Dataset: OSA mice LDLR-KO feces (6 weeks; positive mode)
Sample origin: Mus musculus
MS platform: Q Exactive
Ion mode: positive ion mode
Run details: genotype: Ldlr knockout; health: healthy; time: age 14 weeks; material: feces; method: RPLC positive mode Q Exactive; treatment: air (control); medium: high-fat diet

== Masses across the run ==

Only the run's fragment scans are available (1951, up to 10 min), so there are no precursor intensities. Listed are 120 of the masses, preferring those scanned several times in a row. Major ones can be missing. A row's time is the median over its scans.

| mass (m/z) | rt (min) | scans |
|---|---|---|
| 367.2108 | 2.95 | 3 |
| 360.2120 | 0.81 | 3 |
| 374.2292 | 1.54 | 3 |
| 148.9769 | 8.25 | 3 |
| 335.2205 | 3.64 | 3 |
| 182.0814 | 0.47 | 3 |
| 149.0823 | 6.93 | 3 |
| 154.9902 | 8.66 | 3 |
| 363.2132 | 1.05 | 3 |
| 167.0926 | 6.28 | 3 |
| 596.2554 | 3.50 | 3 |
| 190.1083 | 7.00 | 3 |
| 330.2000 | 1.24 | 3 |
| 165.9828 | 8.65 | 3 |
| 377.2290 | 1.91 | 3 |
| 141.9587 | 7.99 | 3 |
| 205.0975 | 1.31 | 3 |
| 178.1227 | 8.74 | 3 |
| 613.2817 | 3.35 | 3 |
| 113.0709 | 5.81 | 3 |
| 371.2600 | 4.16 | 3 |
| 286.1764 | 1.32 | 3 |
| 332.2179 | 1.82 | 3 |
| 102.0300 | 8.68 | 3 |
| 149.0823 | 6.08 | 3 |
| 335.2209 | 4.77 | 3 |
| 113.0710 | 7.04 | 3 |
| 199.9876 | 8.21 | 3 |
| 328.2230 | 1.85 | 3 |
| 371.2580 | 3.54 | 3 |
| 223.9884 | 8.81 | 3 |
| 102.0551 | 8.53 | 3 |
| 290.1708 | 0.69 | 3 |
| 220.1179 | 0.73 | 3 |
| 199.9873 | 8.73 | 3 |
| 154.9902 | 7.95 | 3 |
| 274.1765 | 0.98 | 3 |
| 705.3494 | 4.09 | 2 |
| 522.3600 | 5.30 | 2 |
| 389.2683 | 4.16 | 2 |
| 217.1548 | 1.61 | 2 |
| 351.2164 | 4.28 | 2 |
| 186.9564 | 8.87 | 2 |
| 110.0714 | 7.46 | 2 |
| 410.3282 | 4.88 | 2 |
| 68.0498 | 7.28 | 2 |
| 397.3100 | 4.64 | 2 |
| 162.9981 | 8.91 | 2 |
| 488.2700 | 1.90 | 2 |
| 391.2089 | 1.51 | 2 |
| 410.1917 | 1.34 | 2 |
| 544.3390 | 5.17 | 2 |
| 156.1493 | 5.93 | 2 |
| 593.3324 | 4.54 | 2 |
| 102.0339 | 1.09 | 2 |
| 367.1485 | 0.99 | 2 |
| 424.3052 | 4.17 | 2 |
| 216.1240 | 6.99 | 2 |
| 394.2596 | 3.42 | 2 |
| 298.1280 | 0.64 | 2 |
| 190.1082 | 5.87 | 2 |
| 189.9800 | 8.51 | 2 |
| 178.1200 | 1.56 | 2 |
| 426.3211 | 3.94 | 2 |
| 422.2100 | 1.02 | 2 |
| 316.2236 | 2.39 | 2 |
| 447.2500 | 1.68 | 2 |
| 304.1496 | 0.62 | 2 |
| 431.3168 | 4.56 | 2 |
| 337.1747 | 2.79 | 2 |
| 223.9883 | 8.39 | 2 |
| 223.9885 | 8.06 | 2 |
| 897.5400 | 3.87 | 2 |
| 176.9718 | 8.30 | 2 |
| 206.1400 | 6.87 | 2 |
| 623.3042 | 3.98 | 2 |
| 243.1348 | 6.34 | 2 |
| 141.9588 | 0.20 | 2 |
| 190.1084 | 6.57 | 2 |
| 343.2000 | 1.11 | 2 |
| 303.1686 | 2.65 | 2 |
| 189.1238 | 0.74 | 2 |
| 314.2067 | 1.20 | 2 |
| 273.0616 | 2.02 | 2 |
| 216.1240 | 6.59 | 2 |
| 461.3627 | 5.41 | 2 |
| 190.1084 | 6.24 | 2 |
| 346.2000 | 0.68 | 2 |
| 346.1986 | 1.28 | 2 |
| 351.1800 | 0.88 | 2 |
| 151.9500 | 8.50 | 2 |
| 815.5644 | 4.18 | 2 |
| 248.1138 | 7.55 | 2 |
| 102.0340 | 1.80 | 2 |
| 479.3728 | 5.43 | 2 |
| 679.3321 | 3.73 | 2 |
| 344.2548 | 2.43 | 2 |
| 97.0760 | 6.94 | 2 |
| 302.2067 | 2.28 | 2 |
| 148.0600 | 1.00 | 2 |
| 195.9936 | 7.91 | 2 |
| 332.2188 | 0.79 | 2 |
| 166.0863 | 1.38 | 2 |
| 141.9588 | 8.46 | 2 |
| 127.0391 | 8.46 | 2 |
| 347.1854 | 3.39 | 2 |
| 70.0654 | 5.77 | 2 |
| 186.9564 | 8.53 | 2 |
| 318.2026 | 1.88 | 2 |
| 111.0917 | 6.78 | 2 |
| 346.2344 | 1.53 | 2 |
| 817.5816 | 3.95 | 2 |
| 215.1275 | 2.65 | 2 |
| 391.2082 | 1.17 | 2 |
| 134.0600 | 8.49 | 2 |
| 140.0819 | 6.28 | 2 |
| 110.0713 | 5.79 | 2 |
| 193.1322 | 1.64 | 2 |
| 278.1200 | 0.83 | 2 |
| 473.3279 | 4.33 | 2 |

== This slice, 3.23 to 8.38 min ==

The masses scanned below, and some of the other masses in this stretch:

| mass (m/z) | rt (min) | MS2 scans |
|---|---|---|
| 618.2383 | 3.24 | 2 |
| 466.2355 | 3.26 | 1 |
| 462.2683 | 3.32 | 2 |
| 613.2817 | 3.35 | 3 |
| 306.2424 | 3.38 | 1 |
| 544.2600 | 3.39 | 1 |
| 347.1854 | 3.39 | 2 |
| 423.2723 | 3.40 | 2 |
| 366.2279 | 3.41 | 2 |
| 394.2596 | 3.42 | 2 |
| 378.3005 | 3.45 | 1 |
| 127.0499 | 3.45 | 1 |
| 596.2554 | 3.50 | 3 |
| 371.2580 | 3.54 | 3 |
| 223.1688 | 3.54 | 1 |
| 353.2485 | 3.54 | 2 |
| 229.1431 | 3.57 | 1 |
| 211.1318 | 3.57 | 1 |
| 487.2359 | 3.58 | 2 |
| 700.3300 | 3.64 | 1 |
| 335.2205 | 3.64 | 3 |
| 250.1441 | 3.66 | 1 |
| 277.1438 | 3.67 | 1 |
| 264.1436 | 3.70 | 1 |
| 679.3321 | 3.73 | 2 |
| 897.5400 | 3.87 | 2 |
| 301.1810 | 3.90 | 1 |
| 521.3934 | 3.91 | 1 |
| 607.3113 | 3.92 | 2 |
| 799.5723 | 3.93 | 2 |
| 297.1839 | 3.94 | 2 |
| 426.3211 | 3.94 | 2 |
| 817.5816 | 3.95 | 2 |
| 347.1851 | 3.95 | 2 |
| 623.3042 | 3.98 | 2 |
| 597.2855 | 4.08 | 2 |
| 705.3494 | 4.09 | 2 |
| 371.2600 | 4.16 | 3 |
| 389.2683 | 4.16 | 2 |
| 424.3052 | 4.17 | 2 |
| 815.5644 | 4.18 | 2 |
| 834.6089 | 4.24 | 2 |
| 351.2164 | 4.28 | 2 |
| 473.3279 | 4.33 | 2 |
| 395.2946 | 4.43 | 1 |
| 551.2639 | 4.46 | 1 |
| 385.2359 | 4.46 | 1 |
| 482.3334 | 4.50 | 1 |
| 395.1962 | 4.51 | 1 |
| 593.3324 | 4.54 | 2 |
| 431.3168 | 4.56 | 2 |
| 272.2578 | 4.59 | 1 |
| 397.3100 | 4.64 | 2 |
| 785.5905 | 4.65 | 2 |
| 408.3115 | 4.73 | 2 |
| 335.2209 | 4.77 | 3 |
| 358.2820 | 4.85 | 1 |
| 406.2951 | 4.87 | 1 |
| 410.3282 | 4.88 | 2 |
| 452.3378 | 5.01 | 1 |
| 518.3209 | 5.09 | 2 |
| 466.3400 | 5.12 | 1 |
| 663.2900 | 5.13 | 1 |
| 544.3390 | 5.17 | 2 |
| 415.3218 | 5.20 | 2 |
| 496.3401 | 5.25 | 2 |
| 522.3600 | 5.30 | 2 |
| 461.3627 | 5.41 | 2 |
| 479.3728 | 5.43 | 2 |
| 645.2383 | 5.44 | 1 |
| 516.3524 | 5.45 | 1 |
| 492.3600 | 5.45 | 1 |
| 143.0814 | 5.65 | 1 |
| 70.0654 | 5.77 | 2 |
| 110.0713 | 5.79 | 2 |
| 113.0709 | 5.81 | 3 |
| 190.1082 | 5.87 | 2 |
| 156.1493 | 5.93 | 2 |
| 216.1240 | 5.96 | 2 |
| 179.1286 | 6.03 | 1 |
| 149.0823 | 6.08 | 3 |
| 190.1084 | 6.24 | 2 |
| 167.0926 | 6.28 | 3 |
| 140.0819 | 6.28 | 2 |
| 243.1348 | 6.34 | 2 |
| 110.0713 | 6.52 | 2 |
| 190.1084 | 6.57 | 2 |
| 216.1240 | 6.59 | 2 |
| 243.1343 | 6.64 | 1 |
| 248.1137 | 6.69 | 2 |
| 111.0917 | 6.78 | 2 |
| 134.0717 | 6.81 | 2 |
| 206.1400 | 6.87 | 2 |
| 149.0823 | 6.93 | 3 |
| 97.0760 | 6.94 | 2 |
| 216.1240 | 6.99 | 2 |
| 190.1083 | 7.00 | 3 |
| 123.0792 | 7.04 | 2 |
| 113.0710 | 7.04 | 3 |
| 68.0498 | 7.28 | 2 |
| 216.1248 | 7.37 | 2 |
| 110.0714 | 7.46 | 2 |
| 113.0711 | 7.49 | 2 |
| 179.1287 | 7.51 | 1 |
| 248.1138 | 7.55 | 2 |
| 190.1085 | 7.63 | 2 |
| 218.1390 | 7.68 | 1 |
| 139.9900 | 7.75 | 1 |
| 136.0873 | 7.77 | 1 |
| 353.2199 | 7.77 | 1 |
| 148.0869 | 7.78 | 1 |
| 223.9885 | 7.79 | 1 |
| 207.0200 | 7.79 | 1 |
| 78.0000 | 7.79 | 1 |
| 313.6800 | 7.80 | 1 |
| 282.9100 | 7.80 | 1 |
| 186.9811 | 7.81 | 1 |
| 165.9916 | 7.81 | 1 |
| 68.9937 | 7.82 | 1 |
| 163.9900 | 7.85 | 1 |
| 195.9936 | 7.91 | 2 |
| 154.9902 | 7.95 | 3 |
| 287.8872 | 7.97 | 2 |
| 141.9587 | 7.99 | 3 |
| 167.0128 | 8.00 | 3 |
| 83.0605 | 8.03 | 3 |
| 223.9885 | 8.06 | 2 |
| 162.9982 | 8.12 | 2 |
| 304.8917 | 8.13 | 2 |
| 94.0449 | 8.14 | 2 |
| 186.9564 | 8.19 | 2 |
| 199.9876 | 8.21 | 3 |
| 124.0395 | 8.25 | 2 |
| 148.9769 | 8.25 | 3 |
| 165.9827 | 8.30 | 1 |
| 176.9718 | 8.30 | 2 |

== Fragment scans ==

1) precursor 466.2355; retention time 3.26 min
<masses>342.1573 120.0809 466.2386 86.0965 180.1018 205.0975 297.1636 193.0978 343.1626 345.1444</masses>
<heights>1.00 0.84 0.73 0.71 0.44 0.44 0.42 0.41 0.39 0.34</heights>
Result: Small ions: 120.0809 C8H10N+, 86.0965 C5H12N+. No confident formula. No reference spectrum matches.

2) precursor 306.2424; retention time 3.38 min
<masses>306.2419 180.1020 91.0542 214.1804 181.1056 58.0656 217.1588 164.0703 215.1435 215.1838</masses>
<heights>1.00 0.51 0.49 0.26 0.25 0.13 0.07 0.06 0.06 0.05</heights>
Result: Ion C19H32NO2+, likely [M]+ of C19H32NO2; structure open. A better scan would help confirm this. Confidence 0.90.
Candidates for C19H32NO2 [M]+, with the chance of each: C[N+](C)(CCCCCCCCCC(=O)O)Cc1ccccc1 (in silico): 0.19; something else: 0.81
Peak formulas, by exact mass: 58.0656 C3H8N+; 91.0542 C7H7+; 164.0703 C9H10NO2+; 180.1020 C10H14NO2+; 214.1804 C12H24NO2+; 217.1588 C15H21O+; 306.2419 C19H32NO2+ precursor

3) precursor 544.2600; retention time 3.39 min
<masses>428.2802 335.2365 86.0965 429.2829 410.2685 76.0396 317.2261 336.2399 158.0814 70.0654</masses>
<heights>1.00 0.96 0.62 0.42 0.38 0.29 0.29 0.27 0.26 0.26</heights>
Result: Ion C26H42NO9S+, likely [M+H]+ of C26H41NO9S; structure open. Confidence 0.92. Class: Steroids and steroid derivatives.
Candidates for C26H41NO9S [M+H]+, with the chance of each: CC(CCC(=O)NCC(=O)O)C1CCC2C3C(=O)CC4CC(OS(=O)(=O)O)CCC4(C)C3CC(O)C12C (in silico): 0.08; CC(CCC(=O)NCC(=O)O)C1CCC2C3C(=O)CC4CC(O)CCC4(C)C3CC(OS(=O)(=O)O)C12C (in silico): 0.03; something else: 0.89
Peak formulas, by exact mass: 70.0654 C4H8N+; 76.0396 C2H6NO2+; 86.0965 C5H12N+; 158.0814 C7H12NO3+; 317.2261 C24H29+; 335.2365 C24H31O+

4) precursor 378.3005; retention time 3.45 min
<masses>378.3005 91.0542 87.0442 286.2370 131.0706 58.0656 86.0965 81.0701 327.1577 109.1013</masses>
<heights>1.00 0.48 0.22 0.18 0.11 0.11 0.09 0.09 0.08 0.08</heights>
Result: Tentative composition C23H40NO3+. Confidence 0.78.
Peak formulas, by exact mass: 58.0656 C3H8N+; 81.0701 C6H9+; 86.0965 C5H12N+; 87.0442 C4H7O2+; 91.0542 C7H7+; 109.1013 C8H13+; 131.0706 C6H11O3+; 286.2370 C16H32NO3+; 378.3005 C23H40NO3+ precursor

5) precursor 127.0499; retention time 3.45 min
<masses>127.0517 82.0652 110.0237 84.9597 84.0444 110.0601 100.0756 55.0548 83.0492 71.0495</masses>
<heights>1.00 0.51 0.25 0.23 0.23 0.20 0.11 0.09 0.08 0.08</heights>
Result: Neutral losses: NH3 to 110.0237, HNCO to 84.0444. Small ions: 110.0237 C5H4NO2+, 84.0444 C4H6NO+, 71.0495 C4H7O+, 55.0548 C4H7+. No confident formula. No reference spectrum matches.

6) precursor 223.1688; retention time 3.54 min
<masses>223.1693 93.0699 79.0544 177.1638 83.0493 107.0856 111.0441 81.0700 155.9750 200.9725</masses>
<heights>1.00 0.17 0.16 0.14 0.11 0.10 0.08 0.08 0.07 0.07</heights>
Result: Ion C14H23O2+, likely [M+H]+ of C14H22O2; structure open. Confidence 0.73.
Peak formulas, by exact mass: 79.0544 C6H7+; 81.0700 C6H9+; 83.0493 C5H7O+; 93.0699 C7H9+; 107.0856 C8H11+; 111.0441 C6H7O2+; 177.1638 C13H21+; 223.1693 C14H23O2+ precursor

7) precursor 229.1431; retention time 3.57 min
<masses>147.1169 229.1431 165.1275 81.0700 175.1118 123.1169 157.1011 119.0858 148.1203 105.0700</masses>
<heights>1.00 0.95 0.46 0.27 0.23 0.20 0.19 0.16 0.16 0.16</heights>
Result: Likely the lipid FA 12:2;O2 (C12H20O4, [M+H]+). Confidence 0.77.
Peak formulas, by exact mass: 81.0700 C6H9+; 105.0700 C8H9+; 119.0858 C9H11+; 123.1169 C9H15+; 147.1169 C11H15+; 157.1011 C12H13+; 165.1275 C11H17O+; 175.1118 C12H15O+; 229.1431 C12H21O4+ precursor

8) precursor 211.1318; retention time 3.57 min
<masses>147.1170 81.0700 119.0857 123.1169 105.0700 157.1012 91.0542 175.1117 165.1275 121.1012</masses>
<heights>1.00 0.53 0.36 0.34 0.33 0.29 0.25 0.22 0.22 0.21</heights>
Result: Elutes with scan 7, and the two masses fit one molecule, C12H20O4, as [M+H]+ there and [M+H-H2O]+ here. Tentatively the lipid FA 12:2;O2 (C12H20O4, [M+H-H2O]+). Confidence 0.51.
Peak formulas, by exact mass: 81.0700 C6H9+; 91.0542 C7H7+; 105.0700 C8H9+; 119.0857 C9H11+; 121.1012 C9H13+; 123.1169 C9H15+; 147.1170 C11H15+; 157.1012 C12H13+; 165.1275 C11H17O+; 175.1117 C12H15O+

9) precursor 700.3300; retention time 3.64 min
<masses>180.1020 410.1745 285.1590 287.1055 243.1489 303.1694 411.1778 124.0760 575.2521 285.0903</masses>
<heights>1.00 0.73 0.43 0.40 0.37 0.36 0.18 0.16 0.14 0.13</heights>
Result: No confident formula. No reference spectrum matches.

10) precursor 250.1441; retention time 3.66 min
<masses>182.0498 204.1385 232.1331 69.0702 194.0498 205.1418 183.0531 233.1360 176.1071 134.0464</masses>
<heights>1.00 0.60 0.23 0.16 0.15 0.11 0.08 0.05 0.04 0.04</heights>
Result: The ion is C14H20NO3+.

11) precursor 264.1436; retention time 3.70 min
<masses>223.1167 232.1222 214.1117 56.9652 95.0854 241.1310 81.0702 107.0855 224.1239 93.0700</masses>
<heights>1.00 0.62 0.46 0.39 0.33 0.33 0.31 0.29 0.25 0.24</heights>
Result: Small ions: 107.0855 C8H11+, 95.0854 C7H11+, 93.0700 C7H9+, 81.0702 C6H9+. No confident formula. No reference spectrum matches.

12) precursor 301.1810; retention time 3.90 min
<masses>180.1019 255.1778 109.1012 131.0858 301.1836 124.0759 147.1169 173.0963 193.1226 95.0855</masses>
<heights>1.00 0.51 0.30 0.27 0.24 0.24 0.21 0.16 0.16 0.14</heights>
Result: Tentative composition C19H25O3+. Another ion of the same compound would help confirm this.

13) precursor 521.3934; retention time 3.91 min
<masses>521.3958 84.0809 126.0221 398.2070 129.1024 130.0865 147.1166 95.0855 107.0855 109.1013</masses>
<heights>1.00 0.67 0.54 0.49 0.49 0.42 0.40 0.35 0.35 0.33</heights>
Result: Likely Lys-CDCA, CC(CCC(=O)NC(CCCCN)C(=O)O)C1CCC2C3C(O)CC4CC(O)CCC4(C)C3CCC12C or a close isomer (C30H52N2O5, [M+H]+). Confidence 0.80. Class: Steroids and steroid derivatives.
Peak formulas, by exact mass: 84.0809 C5H10N+; 95.0855 C7H11+; 107.0855 C8H11+; 109.1013 C8H13+; 129.1024 C6H13N2O+; 130.0865 C6H12NO2+; 147.1166 C11H15+; 521.3958 C30H53N2O5+ precursor

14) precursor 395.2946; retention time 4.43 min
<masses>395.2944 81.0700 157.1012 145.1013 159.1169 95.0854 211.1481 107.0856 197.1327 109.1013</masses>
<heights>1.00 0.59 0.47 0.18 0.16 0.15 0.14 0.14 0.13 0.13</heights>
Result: The ion is C27H39O2+. Confidence 1.00.
Peak formulas, by exact mass: 81.0700 C6H9+; 95.0854 C7H11+; 107.0856 C8H11+; 109.1013 C8H13+; 145.1013 C11H13+; 157.1012 C12H13+; 159.1169 C12H15+; 197.1327 C15H17+; 211.1481 C16H19+; 395.2944 C27H39O2+ precursor

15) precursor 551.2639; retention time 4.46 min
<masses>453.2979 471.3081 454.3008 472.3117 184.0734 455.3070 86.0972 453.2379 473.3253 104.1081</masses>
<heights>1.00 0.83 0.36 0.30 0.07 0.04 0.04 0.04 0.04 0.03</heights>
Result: Ion C27H44NaO8S+, likely [M+Na]+ of C27H44O8S; structure open. Confidence 0.93. Class: Steroids and steroid derivatives.
Peak formulas, by exact mass: 453.2979 C27H42NaO4+; 471.3081 C27H44NaO5+

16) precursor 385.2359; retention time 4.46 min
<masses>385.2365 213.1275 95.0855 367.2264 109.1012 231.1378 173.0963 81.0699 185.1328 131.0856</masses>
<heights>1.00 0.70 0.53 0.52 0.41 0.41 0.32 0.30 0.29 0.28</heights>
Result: Tentative composition C24H33O4+. Confidence 0.84.
Peak formulas, by exact mass: 81.0699 C6H9+; 95.0855 C7H11+; 109.1012 C8H13+; 131.0856 C10H11+; 173.0963 C12H13O+; 185.1328 C14H17+; 213.1275 C15H17O+; 231.1378 C15H19O2+; 367.2264 C24H31O3+; 385.2365 C24H33O4+ precursor

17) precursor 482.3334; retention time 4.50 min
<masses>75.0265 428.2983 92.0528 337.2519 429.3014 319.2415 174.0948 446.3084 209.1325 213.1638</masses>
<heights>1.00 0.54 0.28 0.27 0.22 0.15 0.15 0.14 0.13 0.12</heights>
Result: Ion C27H48NO4S+, likely [M+H]+ of C27H47NO4S; structure open. Confidence 0.96.
Candidates for C27H47NO4S [M+H]+, with the chance of each: CSCCNC(=O)CCC(C)C1CCC2C3C(O)CC4CC(O)CCC4(C)C3CC(O)C12C: 0.45; CSCCNC(=O)CCC(C)C1CCC2C3C(O)C(O)C4CC(O)CCC4(C)C3CCC12C: 0.14; CSCCNC(=O)CCC(C)C1C(O)CC2C3C(O)CC4CC(O)CCC4(C)C3CCC21C (in silico): 0.03; something else: 0.38
Peak formulas, by exact mass: 75.0265 C3H7S+; 92.0528 C3H10NS+; 174.0948 C8H16NOS+; 209.1325 C16H17+; 213.1638 C16H21+; 319.2415 C24H31+; 337.2519 C24H33O+; 428.2983 C27H42NOS+; 446.3084 C27H44NO2S+

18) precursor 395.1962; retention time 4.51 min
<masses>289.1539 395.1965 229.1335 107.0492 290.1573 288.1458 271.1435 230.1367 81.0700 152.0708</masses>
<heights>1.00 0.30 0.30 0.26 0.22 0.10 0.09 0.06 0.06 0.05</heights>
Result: Ion C23H27N2O4+, likely [M+H]+ of C23H26N2O4; structure open. Confidence 0.95.
Peak formulas, by exact mass: 81.0700 C6H9+; 107.0492 C7H7O+; 152.0708 C8H10NO2+; 229.1335 C14H17N2O+; 271.1435 C16H19N2O2+; 289.1539 C16H21N2O3+; 395.1965 C23H27N2O4+ precursor

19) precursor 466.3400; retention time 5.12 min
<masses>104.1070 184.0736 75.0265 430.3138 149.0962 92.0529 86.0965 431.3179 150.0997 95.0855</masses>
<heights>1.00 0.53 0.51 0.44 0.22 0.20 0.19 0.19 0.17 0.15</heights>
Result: Small ions: 104.1070 C5H14NO+, 95.0855 C7H11+, 86.0965 C5H12N+. No confident formula. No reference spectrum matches.

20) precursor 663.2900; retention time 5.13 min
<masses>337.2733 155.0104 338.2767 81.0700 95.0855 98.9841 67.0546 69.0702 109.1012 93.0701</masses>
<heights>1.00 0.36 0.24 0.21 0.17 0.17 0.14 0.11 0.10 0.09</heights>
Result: Small ions: 109.1012 C8H13+, 95.0855 C7H11+, 93.0701 C7H9+, 81.0700 C6H9+, 69.0702 C5H9+, 67.0546 C5H7+. No confident formula. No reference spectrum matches.

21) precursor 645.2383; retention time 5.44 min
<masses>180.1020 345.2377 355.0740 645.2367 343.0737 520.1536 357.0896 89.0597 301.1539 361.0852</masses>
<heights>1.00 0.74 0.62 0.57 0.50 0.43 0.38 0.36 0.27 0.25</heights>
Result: Small ions: 89.0597 C4H9O2+. No confident formula. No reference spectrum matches.

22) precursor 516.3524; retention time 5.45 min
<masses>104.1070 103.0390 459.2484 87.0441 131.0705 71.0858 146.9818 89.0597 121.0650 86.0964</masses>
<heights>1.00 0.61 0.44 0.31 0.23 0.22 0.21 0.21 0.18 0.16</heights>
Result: Tentative composition C27H50NO8+. Confidence 0.78.
Peak formulas, by exact mass: 71.0858 C5H11+; 87.0441 C4H7O2+; 103.0390 C4H7O3+; 121.0650 C8H9O+; 131.0705 C6H11O3+

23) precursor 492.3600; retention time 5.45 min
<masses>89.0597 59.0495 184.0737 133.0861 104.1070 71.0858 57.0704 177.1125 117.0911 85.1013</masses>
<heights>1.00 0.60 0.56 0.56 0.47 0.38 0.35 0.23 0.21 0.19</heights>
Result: Small ions: 104.1070 C5H14NO+, 89.0597 C4H9O2+, 85.1013 C6H13+, 71.0858 C5H11+, 59.0495 C3H7O+, 57.0704 C4H9+. No confident formula. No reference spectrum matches.

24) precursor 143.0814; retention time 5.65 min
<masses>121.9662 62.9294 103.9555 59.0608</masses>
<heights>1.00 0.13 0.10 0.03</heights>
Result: Tentative composition C6H11N2O2+. The call may need more than this one scan. Some main peaks are unassigned, so the spectrum may be mixed.

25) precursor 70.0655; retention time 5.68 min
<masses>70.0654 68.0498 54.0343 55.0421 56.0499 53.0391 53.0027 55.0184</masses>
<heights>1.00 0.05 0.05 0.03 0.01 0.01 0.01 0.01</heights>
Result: Ion C4H8N+, likely [M+H]+ of C4H7N; structure open. Confidence 0.99.
Candidates for C4H7N [M+H]+, with the chance of each: 1-Pyrroline, C1=NCCC1: 0.15; 2-methylcyclopropan-1-imine, CC1CC1=N: 0.04; something else: 0.81
Peak formulas, by exact mass: 53.0391 C4H5+; 54.0343 C3H4N+; 56.0499 C3H6N+; 70.0654 C4H8N+ precursor

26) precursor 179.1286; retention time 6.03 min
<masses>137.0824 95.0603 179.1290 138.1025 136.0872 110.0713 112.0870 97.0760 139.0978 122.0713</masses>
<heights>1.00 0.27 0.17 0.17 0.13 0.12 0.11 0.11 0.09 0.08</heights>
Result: Ion C9H15N4+, likely [M+H]+ of C9H14N4; structure open. Confidence 0.71.
Peak formulas, by exact mass: 95.0603 C5H7N2+; 97.0760 C5H9N2+; 110.0713 C5H8N3+; 112.0870 C5H10N3+; 122.0713 C6H8N3+; 136.0872 C7H10N3+; 137.0824 C6H9N4+; 138.1025 C7H12N3+; 139.0978 C6H11N4+; 179.1290 C9H15N4+ precursor

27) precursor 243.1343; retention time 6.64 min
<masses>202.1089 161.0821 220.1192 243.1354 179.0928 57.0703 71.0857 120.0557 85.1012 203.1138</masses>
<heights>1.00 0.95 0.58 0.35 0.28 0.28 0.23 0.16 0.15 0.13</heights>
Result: Tentative composition C12H15N6+. Another ion of the same compound would help confirm this. Confidence 0.86.
Peak formulas, by exact mass: 57.0703 C4H9+; 71.0857 C5H11+; 120.0557 C6H6N3+; 161.0821 C8H9N4+; 202.1089 C10H12N5+; 243.1354 C12H15N6+ precursor

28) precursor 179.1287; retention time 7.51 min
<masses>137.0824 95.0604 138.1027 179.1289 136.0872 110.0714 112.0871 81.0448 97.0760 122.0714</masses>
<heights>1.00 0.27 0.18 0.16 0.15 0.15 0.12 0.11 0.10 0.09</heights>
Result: Ion C9H15N4+, likely [M+H]+ of C9H14N4; structure open. Confidence 0.71.
Peak formulas, by exact mass: 81.0448 C4H5N2+; 95.0604 C5H7N2+; 97.0760 C5H9N2+; 110.0714 C5H8N3+; 112.0871 C5H10N3+; 122.0714 C6H8N3+; 136.0872 C7H10N3+; 137.0824 C6H9N4+; 138.1027 C7H12N3+; 179.1289 C9H15N4+ precursor

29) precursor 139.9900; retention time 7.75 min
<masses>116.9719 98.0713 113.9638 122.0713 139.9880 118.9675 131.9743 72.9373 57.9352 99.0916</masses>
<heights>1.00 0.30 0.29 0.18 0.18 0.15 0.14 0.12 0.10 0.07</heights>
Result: No confident formula. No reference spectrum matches.

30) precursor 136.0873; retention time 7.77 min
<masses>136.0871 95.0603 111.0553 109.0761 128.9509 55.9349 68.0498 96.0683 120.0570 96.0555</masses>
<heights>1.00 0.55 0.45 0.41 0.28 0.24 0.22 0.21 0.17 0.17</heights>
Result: Tentative composition C7H10N3+. Confidence 0.54.
Peak formulas, by exact mass: 68.0498 C4H6N+; 95.0603 C5H7N2+; 96.0555 C4H6N3+; 109.0761 C6H9N2+; 136.0871 C7H10N3+ precursor

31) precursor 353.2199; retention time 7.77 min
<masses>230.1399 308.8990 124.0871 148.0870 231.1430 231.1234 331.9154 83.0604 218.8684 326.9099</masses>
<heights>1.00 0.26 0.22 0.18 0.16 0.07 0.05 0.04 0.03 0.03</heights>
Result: Likely magnesium adduct ion: MgC13H35N3O4S+. Confidence 0.71.

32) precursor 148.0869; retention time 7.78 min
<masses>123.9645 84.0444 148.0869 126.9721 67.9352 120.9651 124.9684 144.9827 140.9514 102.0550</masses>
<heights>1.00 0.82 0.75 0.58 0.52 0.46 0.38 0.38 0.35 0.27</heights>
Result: Tentative composition C8H10N3+. A better scan would help confirm this. Some main peaks are unassigned, so the spectrum may be mixed.

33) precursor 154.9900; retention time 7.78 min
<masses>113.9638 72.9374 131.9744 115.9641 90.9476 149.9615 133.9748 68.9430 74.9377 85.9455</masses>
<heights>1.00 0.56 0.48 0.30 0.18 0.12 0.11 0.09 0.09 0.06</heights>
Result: Likely inorganic or metal-containing ion. Confidence 0.80.

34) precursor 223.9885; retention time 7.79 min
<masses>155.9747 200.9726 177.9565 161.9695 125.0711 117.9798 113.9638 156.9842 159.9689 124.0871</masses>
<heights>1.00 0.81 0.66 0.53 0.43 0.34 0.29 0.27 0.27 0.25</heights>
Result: Likely inorganic or metal-containing ion. Confidence 0.80.

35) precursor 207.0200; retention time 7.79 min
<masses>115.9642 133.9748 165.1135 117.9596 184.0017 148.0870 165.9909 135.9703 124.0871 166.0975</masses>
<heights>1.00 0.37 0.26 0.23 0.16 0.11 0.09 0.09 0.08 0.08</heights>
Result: Likely inorganic or metal-containing ion. A better scan would help confirm this. Confidence 0.78.

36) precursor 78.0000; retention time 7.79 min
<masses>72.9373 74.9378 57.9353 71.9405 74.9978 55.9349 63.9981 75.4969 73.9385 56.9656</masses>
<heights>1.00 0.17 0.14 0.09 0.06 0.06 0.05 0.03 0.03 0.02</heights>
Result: Likely inorganic or metal-containing ion. Confidence 0.80.

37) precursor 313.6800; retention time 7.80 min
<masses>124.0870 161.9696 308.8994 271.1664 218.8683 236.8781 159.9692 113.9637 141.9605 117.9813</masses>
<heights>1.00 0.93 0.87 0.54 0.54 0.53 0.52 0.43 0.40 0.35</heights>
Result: Likely inorganic or metal-containing ion. A better scan would help confirm this. Confidence 0.78.

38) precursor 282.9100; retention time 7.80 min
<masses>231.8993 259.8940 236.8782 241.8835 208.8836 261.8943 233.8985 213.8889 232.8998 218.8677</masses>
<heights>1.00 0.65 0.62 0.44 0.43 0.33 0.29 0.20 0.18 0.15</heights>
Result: Likely inorganic or metal-containing ion. Confidence 0.80.

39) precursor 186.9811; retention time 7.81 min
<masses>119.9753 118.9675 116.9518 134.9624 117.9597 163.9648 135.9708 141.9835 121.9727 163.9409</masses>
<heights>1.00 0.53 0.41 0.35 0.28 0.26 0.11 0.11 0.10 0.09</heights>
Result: Likely inorganic or metal-containing ion. Confidence 0.80.

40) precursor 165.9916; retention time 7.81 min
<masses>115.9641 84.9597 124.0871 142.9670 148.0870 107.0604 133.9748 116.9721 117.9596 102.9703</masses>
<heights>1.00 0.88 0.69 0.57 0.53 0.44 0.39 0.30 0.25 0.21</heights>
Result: Likely inorganic or metal-containing ion. A better scan would help confirm this. Confidence 0.75.

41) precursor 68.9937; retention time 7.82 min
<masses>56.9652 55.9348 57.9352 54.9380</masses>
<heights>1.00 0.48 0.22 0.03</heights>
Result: Likely inorganic or metal-containing ion. Confidence 0.80.

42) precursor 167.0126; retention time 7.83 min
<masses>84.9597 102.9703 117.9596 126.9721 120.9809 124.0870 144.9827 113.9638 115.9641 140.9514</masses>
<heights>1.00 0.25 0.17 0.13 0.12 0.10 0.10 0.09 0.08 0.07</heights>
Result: Likely inorganic or metal-containing ion. Confidence 0.80.

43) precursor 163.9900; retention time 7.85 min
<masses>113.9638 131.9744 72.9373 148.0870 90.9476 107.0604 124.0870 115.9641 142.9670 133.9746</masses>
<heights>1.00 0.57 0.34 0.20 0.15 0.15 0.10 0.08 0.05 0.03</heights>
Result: Likely inorganic or metal-containing ion. Confidence 0.80.

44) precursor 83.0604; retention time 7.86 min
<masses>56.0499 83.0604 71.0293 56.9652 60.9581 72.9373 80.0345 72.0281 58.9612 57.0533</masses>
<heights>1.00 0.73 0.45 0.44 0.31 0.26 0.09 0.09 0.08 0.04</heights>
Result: The ion is C4H7N2+. A better scan would help confirm this.

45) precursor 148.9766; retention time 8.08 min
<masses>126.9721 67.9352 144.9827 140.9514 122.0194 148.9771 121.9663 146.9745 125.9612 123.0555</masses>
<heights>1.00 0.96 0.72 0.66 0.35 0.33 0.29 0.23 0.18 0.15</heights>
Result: Likely inorganic or metal-containing ion. Confidence 0.80.

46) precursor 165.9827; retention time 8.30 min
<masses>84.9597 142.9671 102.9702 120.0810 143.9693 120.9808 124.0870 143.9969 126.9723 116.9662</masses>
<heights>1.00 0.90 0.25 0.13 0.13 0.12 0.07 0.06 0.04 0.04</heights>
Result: Likely inorganic or metal-containing ion. Confidence 0.80.

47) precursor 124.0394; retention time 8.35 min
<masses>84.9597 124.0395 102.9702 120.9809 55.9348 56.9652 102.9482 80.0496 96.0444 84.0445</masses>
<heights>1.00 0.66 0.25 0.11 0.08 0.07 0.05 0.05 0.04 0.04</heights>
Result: Tentative composition C6H6NO2+. The call may need more than this one scan. Some main peaks are unassigned, so the spectrum may be mixed.

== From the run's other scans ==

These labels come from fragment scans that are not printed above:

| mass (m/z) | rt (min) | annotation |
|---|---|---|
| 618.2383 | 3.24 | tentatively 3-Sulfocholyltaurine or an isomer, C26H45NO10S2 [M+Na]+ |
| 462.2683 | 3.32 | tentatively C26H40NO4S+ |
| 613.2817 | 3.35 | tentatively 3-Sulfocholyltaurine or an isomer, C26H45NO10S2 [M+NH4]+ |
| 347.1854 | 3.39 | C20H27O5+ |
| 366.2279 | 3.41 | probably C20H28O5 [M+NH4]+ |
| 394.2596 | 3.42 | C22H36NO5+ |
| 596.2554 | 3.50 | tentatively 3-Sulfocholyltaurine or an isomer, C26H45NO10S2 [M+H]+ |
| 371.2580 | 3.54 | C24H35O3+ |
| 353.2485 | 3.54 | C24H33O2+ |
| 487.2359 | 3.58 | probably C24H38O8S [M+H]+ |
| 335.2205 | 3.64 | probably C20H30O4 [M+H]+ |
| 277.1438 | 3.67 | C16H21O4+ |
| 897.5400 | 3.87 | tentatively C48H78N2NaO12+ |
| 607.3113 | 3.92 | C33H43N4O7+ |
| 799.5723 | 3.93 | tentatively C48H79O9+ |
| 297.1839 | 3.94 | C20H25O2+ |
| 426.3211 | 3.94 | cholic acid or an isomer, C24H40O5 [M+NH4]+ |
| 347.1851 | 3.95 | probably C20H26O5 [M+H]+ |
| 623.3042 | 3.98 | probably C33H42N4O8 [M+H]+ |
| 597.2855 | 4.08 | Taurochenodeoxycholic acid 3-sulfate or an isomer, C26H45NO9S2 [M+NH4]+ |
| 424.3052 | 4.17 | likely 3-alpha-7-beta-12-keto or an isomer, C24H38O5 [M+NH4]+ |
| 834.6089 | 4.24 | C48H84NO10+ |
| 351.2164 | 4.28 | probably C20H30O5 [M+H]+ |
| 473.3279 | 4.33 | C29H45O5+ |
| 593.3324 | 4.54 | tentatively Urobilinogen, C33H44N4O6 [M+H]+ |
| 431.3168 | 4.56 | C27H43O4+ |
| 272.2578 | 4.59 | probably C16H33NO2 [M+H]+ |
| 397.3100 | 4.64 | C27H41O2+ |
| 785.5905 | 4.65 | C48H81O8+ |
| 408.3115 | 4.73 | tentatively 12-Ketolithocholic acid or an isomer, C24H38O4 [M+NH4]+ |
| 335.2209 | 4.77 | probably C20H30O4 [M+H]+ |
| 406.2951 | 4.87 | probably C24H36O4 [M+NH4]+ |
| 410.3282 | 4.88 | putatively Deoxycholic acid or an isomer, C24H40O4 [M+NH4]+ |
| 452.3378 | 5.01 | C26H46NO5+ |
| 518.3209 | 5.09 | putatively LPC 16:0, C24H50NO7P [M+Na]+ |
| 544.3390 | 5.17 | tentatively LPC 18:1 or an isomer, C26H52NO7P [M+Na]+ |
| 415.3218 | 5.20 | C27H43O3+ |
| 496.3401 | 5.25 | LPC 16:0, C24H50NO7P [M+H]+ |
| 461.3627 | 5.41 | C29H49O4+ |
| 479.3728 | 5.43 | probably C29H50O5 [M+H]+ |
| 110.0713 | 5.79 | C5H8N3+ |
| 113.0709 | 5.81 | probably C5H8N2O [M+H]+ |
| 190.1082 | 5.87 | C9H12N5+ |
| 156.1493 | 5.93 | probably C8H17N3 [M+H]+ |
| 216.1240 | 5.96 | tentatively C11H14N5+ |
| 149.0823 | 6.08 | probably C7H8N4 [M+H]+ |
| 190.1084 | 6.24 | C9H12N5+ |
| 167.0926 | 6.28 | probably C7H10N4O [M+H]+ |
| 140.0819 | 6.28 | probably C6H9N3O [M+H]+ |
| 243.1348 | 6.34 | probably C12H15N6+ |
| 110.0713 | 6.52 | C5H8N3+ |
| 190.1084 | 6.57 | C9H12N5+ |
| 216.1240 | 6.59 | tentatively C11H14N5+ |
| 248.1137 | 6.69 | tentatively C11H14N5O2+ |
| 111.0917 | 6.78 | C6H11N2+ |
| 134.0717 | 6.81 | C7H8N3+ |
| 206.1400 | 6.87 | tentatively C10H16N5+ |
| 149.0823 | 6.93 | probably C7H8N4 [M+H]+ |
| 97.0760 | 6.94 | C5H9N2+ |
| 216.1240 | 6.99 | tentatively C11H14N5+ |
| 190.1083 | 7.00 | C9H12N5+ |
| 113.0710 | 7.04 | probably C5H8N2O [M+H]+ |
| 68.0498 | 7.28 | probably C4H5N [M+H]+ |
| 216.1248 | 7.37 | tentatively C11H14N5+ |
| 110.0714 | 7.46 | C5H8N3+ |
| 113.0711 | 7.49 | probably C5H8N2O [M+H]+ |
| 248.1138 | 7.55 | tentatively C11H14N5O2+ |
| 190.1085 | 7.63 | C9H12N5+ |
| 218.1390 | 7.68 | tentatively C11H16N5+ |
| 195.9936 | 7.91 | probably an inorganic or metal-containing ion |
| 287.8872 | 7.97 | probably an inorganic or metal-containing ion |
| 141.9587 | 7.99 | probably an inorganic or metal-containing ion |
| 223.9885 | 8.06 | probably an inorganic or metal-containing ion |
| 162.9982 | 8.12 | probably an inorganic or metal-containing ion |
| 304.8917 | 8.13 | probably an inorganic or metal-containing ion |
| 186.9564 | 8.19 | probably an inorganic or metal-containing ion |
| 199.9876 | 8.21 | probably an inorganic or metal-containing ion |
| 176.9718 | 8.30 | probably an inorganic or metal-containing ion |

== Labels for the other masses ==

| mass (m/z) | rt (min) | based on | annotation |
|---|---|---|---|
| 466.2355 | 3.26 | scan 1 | no label |
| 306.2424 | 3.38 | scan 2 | probably C19H32NO2 [M]+ |
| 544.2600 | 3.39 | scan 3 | probably C26H41NO9S [M+H]+ |
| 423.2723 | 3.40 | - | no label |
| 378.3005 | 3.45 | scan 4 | tentatively C23H40NO3+ |
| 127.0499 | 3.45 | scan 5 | no label |
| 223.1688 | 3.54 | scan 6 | probably C14H22O2 [M+H]+ |
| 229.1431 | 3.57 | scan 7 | likely FA 12:2;O2, C12H20O4 [M+H]+ |
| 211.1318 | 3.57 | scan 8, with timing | probably [M+H-H2O]+ of the molecule that gives 229.1431 (likely FA 12:2;O2) |
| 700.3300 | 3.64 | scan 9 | no label |
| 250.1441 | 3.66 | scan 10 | probably C14H20NO3+ |
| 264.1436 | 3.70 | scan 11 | no label |
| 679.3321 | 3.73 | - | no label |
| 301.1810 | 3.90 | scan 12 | tentatively C19H25O3+ |
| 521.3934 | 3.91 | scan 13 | likely Lys-CDCA or an isomer, C30H52N2O5 [M+H]+ |
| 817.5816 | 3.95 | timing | probably [2M+H]+ of the molecule that gives 426.3211 (cholic acid or an isomer) |
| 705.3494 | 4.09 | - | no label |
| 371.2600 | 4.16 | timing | probably [M+H-2H2O]+ of the molecule that gives 424.3052 (likely 3-alpha-7-beta-12-keto or an isomer) |
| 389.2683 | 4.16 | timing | probably [M+H-H2O]+ of the molecule that gives 424.3052 (likely 3-alpha-7-beta-12-keto or an isomer) |
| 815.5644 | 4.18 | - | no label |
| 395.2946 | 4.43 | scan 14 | C27H39O2+ |
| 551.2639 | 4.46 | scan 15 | probably C27H44O8S [M+Na]+ |
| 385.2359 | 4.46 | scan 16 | tentatively C24H33O4+ |
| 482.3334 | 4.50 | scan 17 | probably C27H47NO4S [M+H]+ |
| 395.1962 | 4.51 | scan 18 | probably C23H26N2O4 [M+H]+ |
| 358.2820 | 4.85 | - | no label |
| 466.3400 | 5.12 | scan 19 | no label |
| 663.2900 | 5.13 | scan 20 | no label |
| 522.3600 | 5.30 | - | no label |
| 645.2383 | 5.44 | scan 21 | no label |
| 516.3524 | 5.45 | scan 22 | tentatively C27H50NO8+ |
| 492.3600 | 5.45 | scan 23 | no label |
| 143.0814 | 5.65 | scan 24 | tentatively C6H11N2O2+ (the spectrum may be mixed) |
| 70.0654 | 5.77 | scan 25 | probably C4H7N [M+H]+ |
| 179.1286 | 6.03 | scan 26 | probably C9H14N4 [M+H]+ |
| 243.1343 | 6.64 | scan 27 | tentatively C12H15N6+ |
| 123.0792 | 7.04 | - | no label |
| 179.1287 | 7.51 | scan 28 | probably C9H14N4 [M+H]+ |
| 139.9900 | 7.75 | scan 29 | no label |
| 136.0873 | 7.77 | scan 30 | tentatively C7H10N3+ |
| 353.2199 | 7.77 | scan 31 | probably a magnesium adduct ion |
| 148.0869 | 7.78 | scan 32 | tentatively C8H10N3+ (the spectrum may be mixed) |
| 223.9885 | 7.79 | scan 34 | probably an inorganic or metal-containing ion |
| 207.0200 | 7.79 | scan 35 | probably an inorganic or metal-containing ion |
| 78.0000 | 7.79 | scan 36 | probably an inorganic or metal-containing ion |
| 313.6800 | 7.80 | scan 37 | probably an inorganic or metal-containing ion |
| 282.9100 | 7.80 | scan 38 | probably an inorganic or metal-containing ion |
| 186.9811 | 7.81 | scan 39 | probably an inorganic or metal-containing ion |
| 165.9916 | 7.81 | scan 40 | probably an inorganic or metal-containing ion |
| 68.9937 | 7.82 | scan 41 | probably an inorganic or metal-containing ion |
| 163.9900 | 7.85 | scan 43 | probably an inorganic or metal-containing ion |
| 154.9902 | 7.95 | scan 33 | probably an inorganic or metal-containing ion |
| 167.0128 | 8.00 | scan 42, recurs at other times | probably an inorganic or metal-containing ion (perhaps background, or a peak's tail) |
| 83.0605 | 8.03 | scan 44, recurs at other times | probably C4H7N2+ (perhaps background, or a peak's tail) |
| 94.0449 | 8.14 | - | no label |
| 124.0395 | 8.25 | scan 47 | tentatively C6H6NO2+ (the spectrum may be mixed) |
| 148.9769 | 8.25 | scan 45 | probably an inorganic or metal-containing ion |
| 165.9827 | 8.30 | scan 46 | probably an inorganic or metal-containing ion |

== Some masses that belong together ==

- At 3.57 min, 2 masses probably come from one molecule, likely FA 12:2;O2 (C12H20O4): 229.1431 [M+H]+ and 211.1318 [M+H-H2O]+.
- At 3.94 min, 2 masses probably come from one molecule, cholic acid or an isomer (C24H40O5): 426.3211 [M+NH4]+ and 817.5816 [2M+H]+.
- At 4.17 min, 3 masses probably come from one molecule, likely 3-alpha-7-beta-12-keto or an isomer (C24H38O5): 424.3052 [M+NH4]+, 389.2683 [M+H-H2O]+ and 371.2600 [M+H-2H2O]+.